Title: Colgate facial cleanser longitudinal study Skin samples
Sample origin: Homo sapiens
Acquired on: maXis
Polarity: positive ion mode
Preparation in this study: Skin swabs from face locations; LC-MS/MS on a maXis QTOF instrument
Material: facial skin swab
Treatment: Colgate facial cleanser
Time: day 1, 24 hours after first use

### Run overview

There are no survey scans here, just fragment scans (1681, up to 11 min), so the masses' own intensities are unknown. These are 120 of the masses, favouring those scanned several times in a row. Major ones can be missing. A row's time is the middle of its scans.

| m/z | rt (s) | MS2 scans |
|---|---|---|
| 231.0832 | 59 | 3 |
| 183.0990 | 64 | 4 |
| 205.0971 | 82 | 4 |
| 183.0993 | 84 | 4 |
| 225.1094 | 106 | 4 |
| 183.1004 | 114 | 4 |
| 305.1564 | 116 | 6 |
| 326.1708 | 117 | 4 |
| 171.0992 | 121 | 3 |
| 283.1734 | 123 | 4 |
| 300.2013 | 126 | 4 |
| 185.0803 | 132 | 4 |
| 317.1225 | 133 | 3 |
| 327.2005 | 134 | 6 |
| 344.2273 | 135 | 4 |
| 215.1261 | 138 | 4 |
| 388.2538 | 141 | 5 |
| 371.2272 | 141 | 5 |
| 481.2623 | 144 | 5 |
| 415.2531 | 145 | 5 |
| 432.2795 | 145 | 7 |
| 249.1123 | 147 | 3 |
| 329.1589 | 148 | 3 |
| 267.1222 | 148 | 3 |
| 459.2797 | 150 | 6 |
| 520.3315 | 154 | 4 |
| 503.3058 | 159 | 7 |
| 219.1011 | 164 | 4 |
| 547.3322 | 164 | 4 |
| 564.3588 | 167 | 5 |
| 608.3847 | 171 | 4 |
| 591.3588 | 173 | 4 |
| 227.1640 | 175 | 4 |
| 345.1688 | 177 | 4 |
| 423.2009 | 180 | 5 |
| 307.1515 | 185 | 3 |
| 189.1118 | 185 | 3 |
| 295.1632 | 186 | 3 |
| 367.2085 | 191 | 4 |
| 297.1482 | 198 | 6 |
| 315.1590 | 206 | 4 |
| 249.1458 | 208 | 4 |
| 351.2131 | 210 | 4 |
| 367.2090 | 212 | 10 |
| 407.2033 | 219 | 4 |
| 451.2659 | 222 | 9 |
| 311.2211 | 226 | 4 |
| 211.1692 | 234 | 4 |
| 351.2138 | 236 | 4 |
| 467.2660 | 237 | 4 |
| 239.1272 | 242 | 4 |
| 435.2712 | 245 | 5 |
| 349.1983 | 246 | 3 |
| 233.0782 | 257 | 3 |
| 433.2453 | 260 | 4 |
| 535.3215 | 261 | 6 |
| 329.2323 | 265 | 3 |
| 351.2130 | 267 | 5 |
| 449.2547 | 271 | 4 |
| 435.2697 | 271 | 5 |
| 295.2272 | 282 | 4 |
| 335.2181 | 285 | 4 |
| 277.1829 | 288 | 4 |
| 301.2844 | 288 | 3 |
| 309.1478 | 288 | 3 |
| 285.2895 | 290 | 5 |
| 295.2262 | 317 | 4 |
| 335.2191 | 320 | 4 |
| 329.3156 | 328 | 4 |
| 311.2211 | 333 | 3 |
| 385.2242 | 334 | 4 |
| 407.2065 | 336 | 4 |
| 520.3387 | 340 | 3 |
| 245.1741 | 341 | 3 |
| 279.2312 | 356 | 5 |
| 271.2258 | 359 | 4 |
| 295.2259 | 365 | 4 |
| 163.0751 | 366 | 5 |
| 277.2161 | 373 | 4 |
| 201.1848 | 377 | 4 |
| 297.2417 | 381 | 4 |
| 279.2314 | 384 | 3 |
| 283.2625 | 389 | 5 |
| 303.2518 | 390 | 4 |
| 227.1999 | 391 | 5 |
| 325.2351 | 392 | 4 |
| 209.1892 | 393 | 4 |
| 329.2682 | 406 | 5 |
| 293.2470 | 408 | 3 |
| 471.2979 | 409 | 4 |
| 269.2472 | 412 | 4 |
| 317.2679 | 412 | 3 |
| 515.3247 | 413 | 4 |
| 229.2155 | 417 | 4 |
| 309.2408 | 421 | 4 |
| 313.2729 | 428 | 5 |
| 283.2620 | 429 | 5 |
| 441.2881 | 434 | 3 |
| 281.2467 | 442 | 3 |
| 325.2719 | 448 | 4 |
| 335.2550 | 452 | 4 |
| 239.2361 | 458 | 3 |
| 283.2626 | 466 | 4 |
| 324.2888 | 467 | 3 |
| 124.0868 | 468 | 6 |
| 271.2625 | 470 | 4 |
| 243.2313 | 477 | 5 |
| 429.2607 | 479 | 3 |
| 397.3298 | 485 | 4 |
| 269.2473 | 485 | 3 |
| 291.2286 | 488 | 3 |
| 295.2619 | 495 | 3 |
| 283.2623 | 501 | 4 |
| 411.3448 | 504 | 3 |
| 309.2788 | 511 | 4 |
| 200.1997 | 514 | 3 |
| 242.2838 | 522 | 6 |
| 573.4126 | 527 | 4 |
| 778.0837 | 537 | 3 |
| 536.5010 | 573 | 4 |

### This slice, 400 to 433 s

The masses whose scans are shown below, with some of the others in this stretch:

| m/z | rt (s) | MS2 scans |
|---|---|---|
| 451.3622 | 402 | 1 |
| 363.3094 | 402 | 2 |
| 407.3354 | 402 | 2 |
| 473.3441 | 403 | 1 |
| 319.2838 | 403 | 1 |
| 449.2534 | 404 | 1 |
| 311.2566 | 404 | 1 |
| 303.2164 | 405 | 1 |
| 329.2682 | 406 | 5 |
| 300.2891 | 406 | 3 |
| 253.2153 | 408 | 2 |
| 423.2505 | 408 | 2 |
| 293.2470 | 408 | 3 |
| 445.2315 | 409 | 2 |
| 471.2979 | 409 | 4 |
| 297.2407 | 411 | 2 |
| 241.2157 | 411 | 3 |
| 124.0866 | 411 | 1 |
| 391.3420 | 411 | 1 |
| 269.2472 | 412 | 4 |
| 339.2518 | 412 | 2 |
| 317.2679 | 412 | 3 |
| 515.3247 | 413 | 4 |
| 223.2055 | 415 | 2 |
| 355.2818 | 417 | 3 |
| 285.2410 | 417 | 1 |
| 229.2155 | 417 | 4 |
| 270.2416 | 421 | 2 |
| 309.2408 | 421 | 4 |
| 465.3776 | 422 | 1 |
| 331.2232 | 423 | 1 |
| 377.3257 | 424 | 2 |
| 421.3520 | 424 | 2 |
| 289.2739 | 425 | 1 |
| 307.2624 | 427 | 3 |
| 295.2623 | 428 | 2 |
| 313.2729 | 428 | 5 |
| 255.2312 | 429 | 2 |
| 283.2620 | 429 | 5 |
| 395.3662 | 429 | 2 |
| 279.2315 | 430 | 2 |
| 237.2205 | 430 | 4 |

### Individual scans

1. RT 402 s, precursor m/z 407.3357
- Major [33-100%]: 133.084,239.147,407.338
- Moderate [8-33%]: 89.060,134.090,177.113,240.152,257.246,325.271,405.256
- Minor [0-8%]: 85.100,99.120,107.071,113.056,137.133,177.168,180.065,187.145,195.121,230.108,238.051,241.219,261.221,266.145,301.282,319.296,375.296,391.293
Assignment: Tentatively Laureth-5, CCCCCCCCCCCCOCCOCCOCCOCCOCCO or a related isomer (C22H46O6, [M+H]+). Estimated probability 0.57. Class: Organooxygen compounds.
Peak assignments: 85.100 = C6H13+; 107.071 = C4H11O3+; 137.133 = C10H17+; 195.121 = C8H19O5+; 239.147 = C10H23O6+ loss of C12H24; 257.246 = C16H33O2+ loss of C6H14O4; 325.271 = C20H37O3+; 407.338 = C22H47O6+ (precursor)

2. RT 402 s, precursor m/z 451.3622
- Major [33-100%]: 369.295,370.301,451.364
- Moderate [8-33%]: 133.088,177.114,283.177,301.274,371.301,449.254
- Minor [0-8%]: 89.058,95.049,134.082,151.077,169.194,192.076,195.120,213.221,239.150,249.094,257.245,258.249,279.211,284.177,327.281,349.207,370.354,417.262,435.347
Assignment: Composition C24H51O7+; not identified further. A better scan would help confirm this. Some main peaks are unassigned, so the spectrum may be mixed.

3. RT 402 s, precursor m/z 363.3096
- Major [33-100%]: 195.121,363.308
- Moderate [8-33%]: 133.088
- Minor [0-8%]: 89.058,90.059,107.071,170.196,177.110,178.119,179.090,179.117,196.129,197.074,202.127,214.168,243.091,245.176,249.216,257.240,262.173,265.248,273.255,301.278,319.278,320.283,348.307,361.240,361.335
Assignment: Tentatively 3,6,9,12-Tetraoxatetracosan-1-ol, CCCCCCCCCCCCOCCOCCOCCOCCO or a related isomer (C20H42O5, [M+H]+). A better scan would help confirm this. Estimated probability 0.54.
Peak assignments: 107.071 = C4H11O3+; 195.121 = C8H19O5+ loss of C12H24; 363.308 = C20H43O5+ (precursor)
Candidates for C20H42O5 [M+H]+, with the chance of each: 3,6,9,12-Tetraoxatetracosan-1-ol, CCCCCCCCCCCCOCCOCCOCCOCCO: 0.17; other: 0.83

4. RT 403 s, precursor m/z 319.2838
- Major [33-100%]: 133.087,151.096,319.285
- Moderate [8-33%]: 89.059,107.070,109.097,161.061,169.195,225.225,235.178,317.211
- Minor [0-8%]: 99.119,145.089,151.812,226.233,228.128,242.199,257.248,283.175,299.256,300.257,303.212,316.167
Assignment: Likely formula C18H38O4 ([M+H]+, ion C18H39O4+). A better scan would help confirm this. Estimated probability 0.74.
Peak assignments: 107.070 = C4H11O3+; 151.096 = C6H15O4+ loss of C12H24; 169.195 = C12H25+ loss of C6H14O4; 257.248 = C16H33O2+ loss of C2H6O2; 319.285 = C18H39O4+ (precursor)

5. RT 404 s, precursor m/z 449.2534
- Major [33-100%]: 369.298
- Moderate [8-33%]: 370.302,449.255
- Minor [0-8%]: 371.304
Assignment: [M+Na]+ of C20H42O7S; probably 2-[2-(2-tetradecoxyethoxy)ethoxy]ethyl hydrogen sulfate, CCCCCCCCCCCCCCOCCOCCOCCOS(=O)(=O)O or a near isomer. Estimated probability 0.79.
Peak assignments: 369.298 = C20H42NaO4+ loss of SO3; 449.255 = C20H42NaO7S+ (precursor)

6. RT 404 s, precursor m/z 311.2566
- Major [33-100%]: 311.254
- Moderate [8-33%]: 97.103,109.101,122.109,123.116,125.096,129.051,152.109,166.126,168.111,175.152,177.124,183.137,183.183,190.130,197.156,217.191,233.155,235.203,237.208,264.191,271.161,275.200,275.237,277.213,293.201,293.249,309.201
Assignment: Best ion formula, uncertain: C19H35O3+. Some main peaks are unassigned, so the spectrum may be mixed.

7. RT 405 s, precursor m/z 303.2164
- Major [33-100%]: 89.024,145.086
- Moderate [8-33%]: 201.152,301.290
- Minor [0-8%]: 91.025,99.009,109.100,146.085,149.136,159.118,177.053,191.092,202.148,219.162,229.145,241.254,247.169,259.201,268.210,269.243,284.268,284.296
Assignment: Best ion formula, uncertain: C16H31O5+. A better scan would help confirm this. Estimated probability 0.70.
Peak assignments: 145.086 = C7H13O3+ loss of C9H18O2; 191.092 = C8H15O5+ loss of C8H16

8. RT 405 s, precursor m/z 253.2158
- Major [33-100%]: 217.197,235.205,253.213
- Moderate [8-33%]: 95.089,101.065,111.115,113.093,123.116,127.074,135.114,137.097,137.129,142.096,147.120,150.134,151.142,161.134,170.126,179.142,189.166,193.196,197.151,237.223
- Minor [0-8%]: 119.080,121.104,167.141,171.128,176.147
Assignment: Neutral losses: H2O to 235.205, C2H4O2 to 193.196. Low-mass fragments fit 111.115 C8H15+.

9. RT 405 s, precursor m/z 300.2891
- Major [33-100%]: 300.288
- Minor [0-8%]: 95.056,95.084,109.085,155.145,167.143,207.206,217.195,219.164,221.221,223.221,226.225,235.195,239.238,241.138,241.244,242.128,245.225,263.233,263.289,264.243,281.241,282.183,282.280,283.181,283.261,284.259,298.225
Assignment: Composition C18H38NO2+; not identified further.

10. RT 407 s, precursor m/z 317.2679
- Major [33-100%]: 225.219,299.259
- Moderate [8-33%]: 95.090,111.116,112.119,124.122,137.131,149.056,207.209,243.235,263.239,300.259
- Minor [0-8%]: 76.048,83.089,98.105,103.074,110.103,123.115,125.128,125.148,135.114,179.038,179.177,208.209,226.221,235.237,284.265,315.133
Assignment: Likely formula C18H36O4 ([M+H]+, ion C18H37O4+). A better scan would help confirm this. Estimated probability 0.91.
Peak assignments: 103.074 = C5H11O2+; 111.116 = C8H15+; 137.131 = C10H17+; 207.209 = C15H27+; 299.259 = C18H35O3+ loss of H2O

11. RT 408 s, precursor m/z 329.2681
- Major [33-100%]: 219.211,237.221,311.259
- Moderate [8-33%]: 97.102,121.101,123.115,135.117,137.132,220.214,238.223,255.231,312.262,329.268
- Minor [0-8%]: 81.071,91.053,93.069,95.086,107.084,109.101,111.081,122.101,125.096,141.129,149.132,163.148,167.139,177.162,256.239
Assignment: Likely the lipid MG 16:1 (C19H36O4, [M+H]+). Estimated probability 0.78.
Peak assignments: 93.069 = C7H9+; 95.086 = C7H11+; 111.081 = C7H11O+; 121.101 = C9H13+; 123.115 = C9H15+; 125.096 = C8H13O+; 135.117 = C10H15+; 137.132 = C10H17+ loss of C9H20O4; 163.148 = C12H19+; 177.162 = C13H21+; 219.211 = C16H27+; 237.221 = C16H29O+ loss of C3H8O3; 255.231 = C16H31O2+ loss of C3H6O2; 311.259 = C19H35O3+ loss of H2O; 329.268 = C19H37O4+ (precursor)

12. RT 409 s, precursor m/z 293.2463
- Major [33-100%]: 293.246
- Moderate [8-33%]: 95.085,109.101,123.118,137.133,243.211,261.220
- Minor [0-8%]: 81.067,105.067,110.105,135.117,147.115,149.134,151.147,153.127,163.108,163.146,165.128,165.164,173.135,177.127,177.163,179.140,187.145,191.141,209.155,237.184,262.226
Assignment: Tentatively the lipid FA 18:3 methyl ester (C19H32O2, [M+H]+). Estimated probability 0.55.
Peak assignments: 95.085 = C7H11+ loss of C12H22O2; 109.101 = C8H13+ loss of C11H20O2; 123.118 = C9H15+ loss of C10H18O2; 135.117 = C10H15+ loss of C9H18O2; 137.133 = C10H17+ loss of C9H16O2; 151.147 = C11H19+ loss of C8H14O2; 153.127 = C10H17O+ loss of C9H16O; 165.128 = C11H17O+ loss of C8H16O; 165.164 = C12H21+ loss of C7H12O2; 177.127 = C12H17O+ loss of C7H16O; 177.163 = C13H21+ loss of C6H12O2; 191.141 = C13H19O+ loss of C6H14O; 209.155 = C13H21O2+ loss of C6H12; 237.184 = C15H25O2+ loss of C4H8; 243.211 = C18H27+; 261.220 = C18H29O+ loss of CH4O; 293.246 = C19H33O2+ (precursor)

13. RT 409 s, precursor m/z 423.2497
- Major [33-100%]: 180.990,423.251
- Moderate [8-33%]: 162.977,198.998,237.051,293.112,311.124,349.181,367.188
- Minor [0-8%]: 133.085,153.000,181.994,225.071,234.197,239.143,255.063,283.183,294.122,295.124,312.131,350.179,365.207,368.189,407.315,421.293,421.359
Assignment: [M+H]+ of C20H39O7P, probably dibutyl 2-dibutoxyphosphorylbutanedioate, CCCCOC(=O)CC(C(=O)OCCCC)P(=O)(OCCCC)OCCCC. Estimated probability 0.74.
Peak assignments: 133.085 = C6H13O3+; 180.990 = C4H6O6P+; 198.998 = C4H8O7P+; 237.051 = C8H14O6P+ loss of C12H26O; 293.112 = C12H22O6P+ loss of C8H18O; 311.124 = C12H24O7P+ loss of C8H16; 367.188 = C16H32O7P+ loss of C4H8; 423.251 = C20H40O7P+ (precursor)
Candidates for C20H39O7P [M+H]+, with the chance of each: dibutyl 2-dibutoxyphosphorylbutanedioate, CCCCOC(=O)CC(C(=O)OCCCC)P(=O)(OCCCC)OCCCC: 0.74; other: 0.26

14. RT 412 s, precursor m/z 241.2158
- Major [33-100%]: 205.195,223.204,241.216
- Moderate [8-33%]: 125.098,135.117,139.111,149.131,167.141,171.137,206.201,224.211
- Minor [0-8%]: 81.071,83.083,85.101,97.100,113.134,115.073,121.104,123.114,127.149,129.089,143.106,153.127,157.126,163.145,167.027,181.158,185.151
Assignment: Likely formula C15H28O2 ([M+H]+, ion C15H29O2+). Estimated probability 0.93.
Peak assignments: 81.071 = C6H9+ loss of C9H20O2; 85.101 = C6H13+ loss of C9H16O2; 97.100 = C7H13+ loss of C8H16O2; 139.111 = C9H15O+ loss of C6H14O; 143.106 = C8H15O2+ loss of C7H14; 153.127 = C10H17O+ loss of C5H12O; 167.141 = C11H19O+ loss of C4H10O; 171.137 = C10H19O2+ loss of C5H10; 181.158 = C12H21O+ loss of C3H8O; 205.195 = C15H25+ loss of 2 H2O; 223.204 = C15H27O+ loss of H2O; 241.216 = C15H29O2+ (precursor)

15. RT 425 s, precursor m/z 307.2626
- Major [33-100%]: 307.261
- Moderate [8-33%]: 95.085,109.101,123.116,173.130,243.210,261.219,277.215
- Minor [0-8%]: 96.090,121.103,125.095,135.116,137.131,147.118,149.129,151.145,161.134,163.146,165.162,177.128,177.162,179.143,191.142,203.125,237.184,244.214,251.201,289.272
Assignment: Level 3: C20H34O2 | [M+H]+ | FA 18:3 ethyl ester or isomer.
Peak assignments: 95.085 = C7H11+; 109.101 = C8H13+ loss of C12H22O2; 123.116 = C9H15+ loss of C11H20O2; 135.116 = C10H15+ loss of C10H20O2; 137.131 = C10H17+ loss of C10H18O2; 165.162 = C12H21+ loss of C8H14O2; 177.128 = C12H17O+ loss of C8H18O; 177.162 = C13H21+ loss of C7H14O2; 179.143 = C12H19O+ loss of C8H16O; 191.142 = C13H19O+ loss of C7H16O; 237.184 = C15H25O2+ loss of C5H10; 243.210 = C18H27+; 251.201 = C16H27O2+ loss of C4H8; 261.219 = C18H29O+ loss of C2H6O; 307.261 = C20H35O2+ (precursor)

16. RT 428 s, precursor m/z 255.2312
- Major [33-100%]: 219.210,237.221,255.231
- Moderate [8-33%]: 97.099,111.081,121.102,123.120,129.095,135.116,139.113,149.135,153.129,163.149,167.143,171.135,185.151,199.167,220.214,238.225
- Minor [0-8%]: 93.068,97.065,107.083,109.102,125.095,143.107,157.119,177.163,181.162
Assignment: Composition C16H31O2+; not identified further. Estimated probability 1.00. Class: Lactones.
Peak assignments: 97.065 = C6H9O+ loss of C10H22O; 109.102 = C8H13+ loss of C8H18O2; 111.081 = C7H11O+ loss of C9H20O; 121.102 = C9H13+; 125.095 = C8H13O+ loss of C8H18O; 135.116 = C10H15+; 139.113 = C9H15O+ loss of C7H16O; 143.107 = C8H15O2+ loss of C8H16; 167.143 = C11H19O+ loss of C5H12O; 177.163 = C13H21+; 199.167 = C12H23O2+ loss of C4H8; 219.210 = C16H27+ loss of 2 H2O; 237.221 = C16H29O+ loss of H2O; 255.231 = C16H31O2+ (precursor)

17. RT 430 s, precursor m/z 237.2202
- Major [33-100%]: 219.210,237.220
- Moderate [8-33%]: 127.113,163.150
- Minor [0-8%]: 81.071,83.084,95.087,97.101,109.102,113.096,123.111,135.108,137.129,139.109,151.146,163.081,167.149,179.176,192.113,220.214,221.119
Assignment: Composition C16H29O+; not identified further. Possibly formed in the source. Estimated probability 0.99.
Peak assignments: 97.101 = C7H13+ loss of C9H16O; 109.102 = C8H13+ loss of C8H16O; 113.096 = C7H13O+ loss of C9H16; 151.146 = C11H19+ loss of C5H10O; 219.210 = C16H27+ loss of H2O; 237.220 = C16H29O+ (precursor)

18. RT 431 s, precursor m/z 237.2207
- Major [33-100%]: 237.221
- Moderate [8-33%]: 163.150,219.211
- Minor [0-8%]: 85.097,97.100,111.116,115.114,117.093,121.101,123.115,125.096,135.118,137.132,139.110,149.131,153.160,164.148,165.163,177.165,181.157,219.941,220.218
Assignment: Composition C16H29O+; not identified further. Possibly formed in the source. Estimated probability 1.00.
Peak assignments: 97.100 = C7H13+ loss of C9H16O; 111.116 = C8H15+ loss of C8H14O; 121.101 = C9H13+ loss of C7H16O; 125.096 = C8H13O+ loss of C8H16; 135.118 = C10H15+ loss of C6H14O; 137.132 = C10H17+ loss of C6H12O; 139.110 = C9H15O+ loss of C7H14; 149.131 = C11H17+ loss of C5H12O; 165.163 = C12H21+ loss of C4H8O; 181.157 = C12H21O+ loss of C4H8; 219.211 = C16H27+ loss of H2O; 237.221 = C16H29O+ (precursor)

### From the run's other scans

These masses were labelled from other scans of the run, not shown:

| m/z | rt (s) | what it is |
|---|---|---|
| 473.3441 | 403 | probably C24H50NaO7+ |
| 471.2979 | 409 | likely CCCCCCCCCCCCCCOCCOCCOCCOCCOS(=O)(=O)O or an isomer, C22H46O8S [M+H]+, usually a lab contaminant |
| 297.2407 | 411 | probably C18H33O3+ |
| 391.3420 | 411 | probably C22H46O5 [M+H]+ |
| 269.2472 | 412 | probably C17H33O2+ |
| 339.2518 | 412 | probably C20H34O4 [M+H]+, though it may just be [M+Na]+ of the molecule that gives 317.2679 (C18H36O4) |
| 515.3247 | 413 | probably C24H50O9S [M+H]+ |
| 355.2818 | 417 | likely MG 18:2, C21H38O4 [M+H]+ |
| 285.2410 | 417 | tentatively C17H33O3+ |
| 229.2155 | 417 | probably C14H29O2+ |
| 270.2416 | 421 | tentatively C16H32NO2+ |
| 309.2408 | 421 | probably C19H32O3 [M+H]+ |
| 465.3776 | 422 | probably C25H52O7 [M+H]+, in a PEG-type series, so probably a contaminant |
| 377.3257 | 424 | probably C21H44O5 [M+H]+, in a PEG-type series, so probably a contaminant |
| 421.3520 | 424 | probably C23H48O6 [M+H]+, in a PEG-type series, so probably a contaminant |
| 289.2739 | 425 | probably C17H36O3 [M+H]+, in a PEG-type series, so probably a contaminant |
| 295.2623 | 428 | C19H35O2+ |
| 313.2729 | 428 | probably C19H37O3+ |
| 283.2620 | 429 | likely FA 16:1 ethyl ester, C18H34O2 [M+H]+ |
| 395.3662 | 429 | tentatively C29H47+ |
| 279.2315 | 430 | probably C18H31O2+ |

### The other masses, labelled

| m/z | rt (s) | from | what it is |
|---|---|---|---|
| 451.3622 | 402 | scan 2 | probably C24H51O7+ (the spectrum may be mixed) |
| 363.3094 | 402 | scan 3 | tentatively 3,6,9,12-Tetraoxatetracosan-1-ol or an isomer, C20H42O5 [M+H]+, usually a lab contaminant |
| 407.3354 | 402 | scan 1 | tentatively Laureth-5 or an isomer, C22H46O6 [M+H]+, usually a lab contaminant |
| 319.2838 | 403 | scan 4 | probably C18H38O4 [M+H]+ |
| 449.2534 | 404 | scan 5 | likely 2-[2-(2-tetradecoxyethoxy)ethoxy]ethyl hydrogen sulfate or an isomer, C20H42O7S [M+Na]+, usually a lab contaminant |
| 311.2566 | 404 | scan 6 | tentatively C19H35O3+ (the spectrum may be mixed) |
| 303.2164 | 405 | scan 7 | tentatively C16H31O5+ |
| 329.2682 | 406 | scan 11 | likely MG 16:1, C19H36O4 [M+H]+ |
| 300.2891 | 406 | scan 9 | probably C18H38NO2+ |
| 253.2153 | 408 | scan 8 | not assigned |
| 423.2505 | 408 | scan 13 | likely dibutyl 2-dibutoxyphosphorylbutanedioate, C20H39O7P [M+H]+, usually a lab contaminant |
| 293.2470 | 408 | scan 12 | tentatively FA 18:3 methyl ester, C19H32O2 [M+H]+ |
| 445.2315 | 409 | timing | probably [M+Na]+ of the molecule that gives 423.2505 (likely dibutyl 2-dibutoxyphosphorylbutanedioate), usually a lab contaminant |
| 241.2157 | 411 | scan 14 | probably C15H28O2 [M+H]+ |
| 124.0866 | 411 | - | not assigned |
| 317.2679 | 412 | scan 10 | probably C18H36O4 [M+H]+ |
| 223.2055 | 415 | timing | probably [M+H-H2O]+ of the molecule that gives 241.2157 (C15H28O2) |
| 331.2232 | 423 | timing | probably [M+Na]+ of the molecule that gives 309.2408 (C19H32O3) |
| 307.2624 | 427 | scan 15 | tentatively FA 18:3 ethyl ester or an isomer, C20H34O2 [M+H]+ |
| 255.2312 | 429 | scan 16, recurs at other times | C16H31O2+ (perhaps background, or a peak's tail) |
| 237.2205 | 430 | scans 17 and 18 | C16H29O+ |

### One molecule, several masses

- At 408 s, 2 masses probably come from one molecule, likely dibutyl 2-dibutoxyphosphorylbutanedioate (C20H39O7P), usually a lab contaminant: 423.2505 [M+H]+ and 445.2315 [M+Na]+.
- At 411 s, 2 masses probably come from one molecule, C15H28O2: 241.2157 [M+H]+ and 223.2055 [M+H-H2O]+.
- At 421 s, 2 masses probably come from one molecule, C19H32O3: 309.2408 [M+H]+ and 331.2232 [M+Na]+.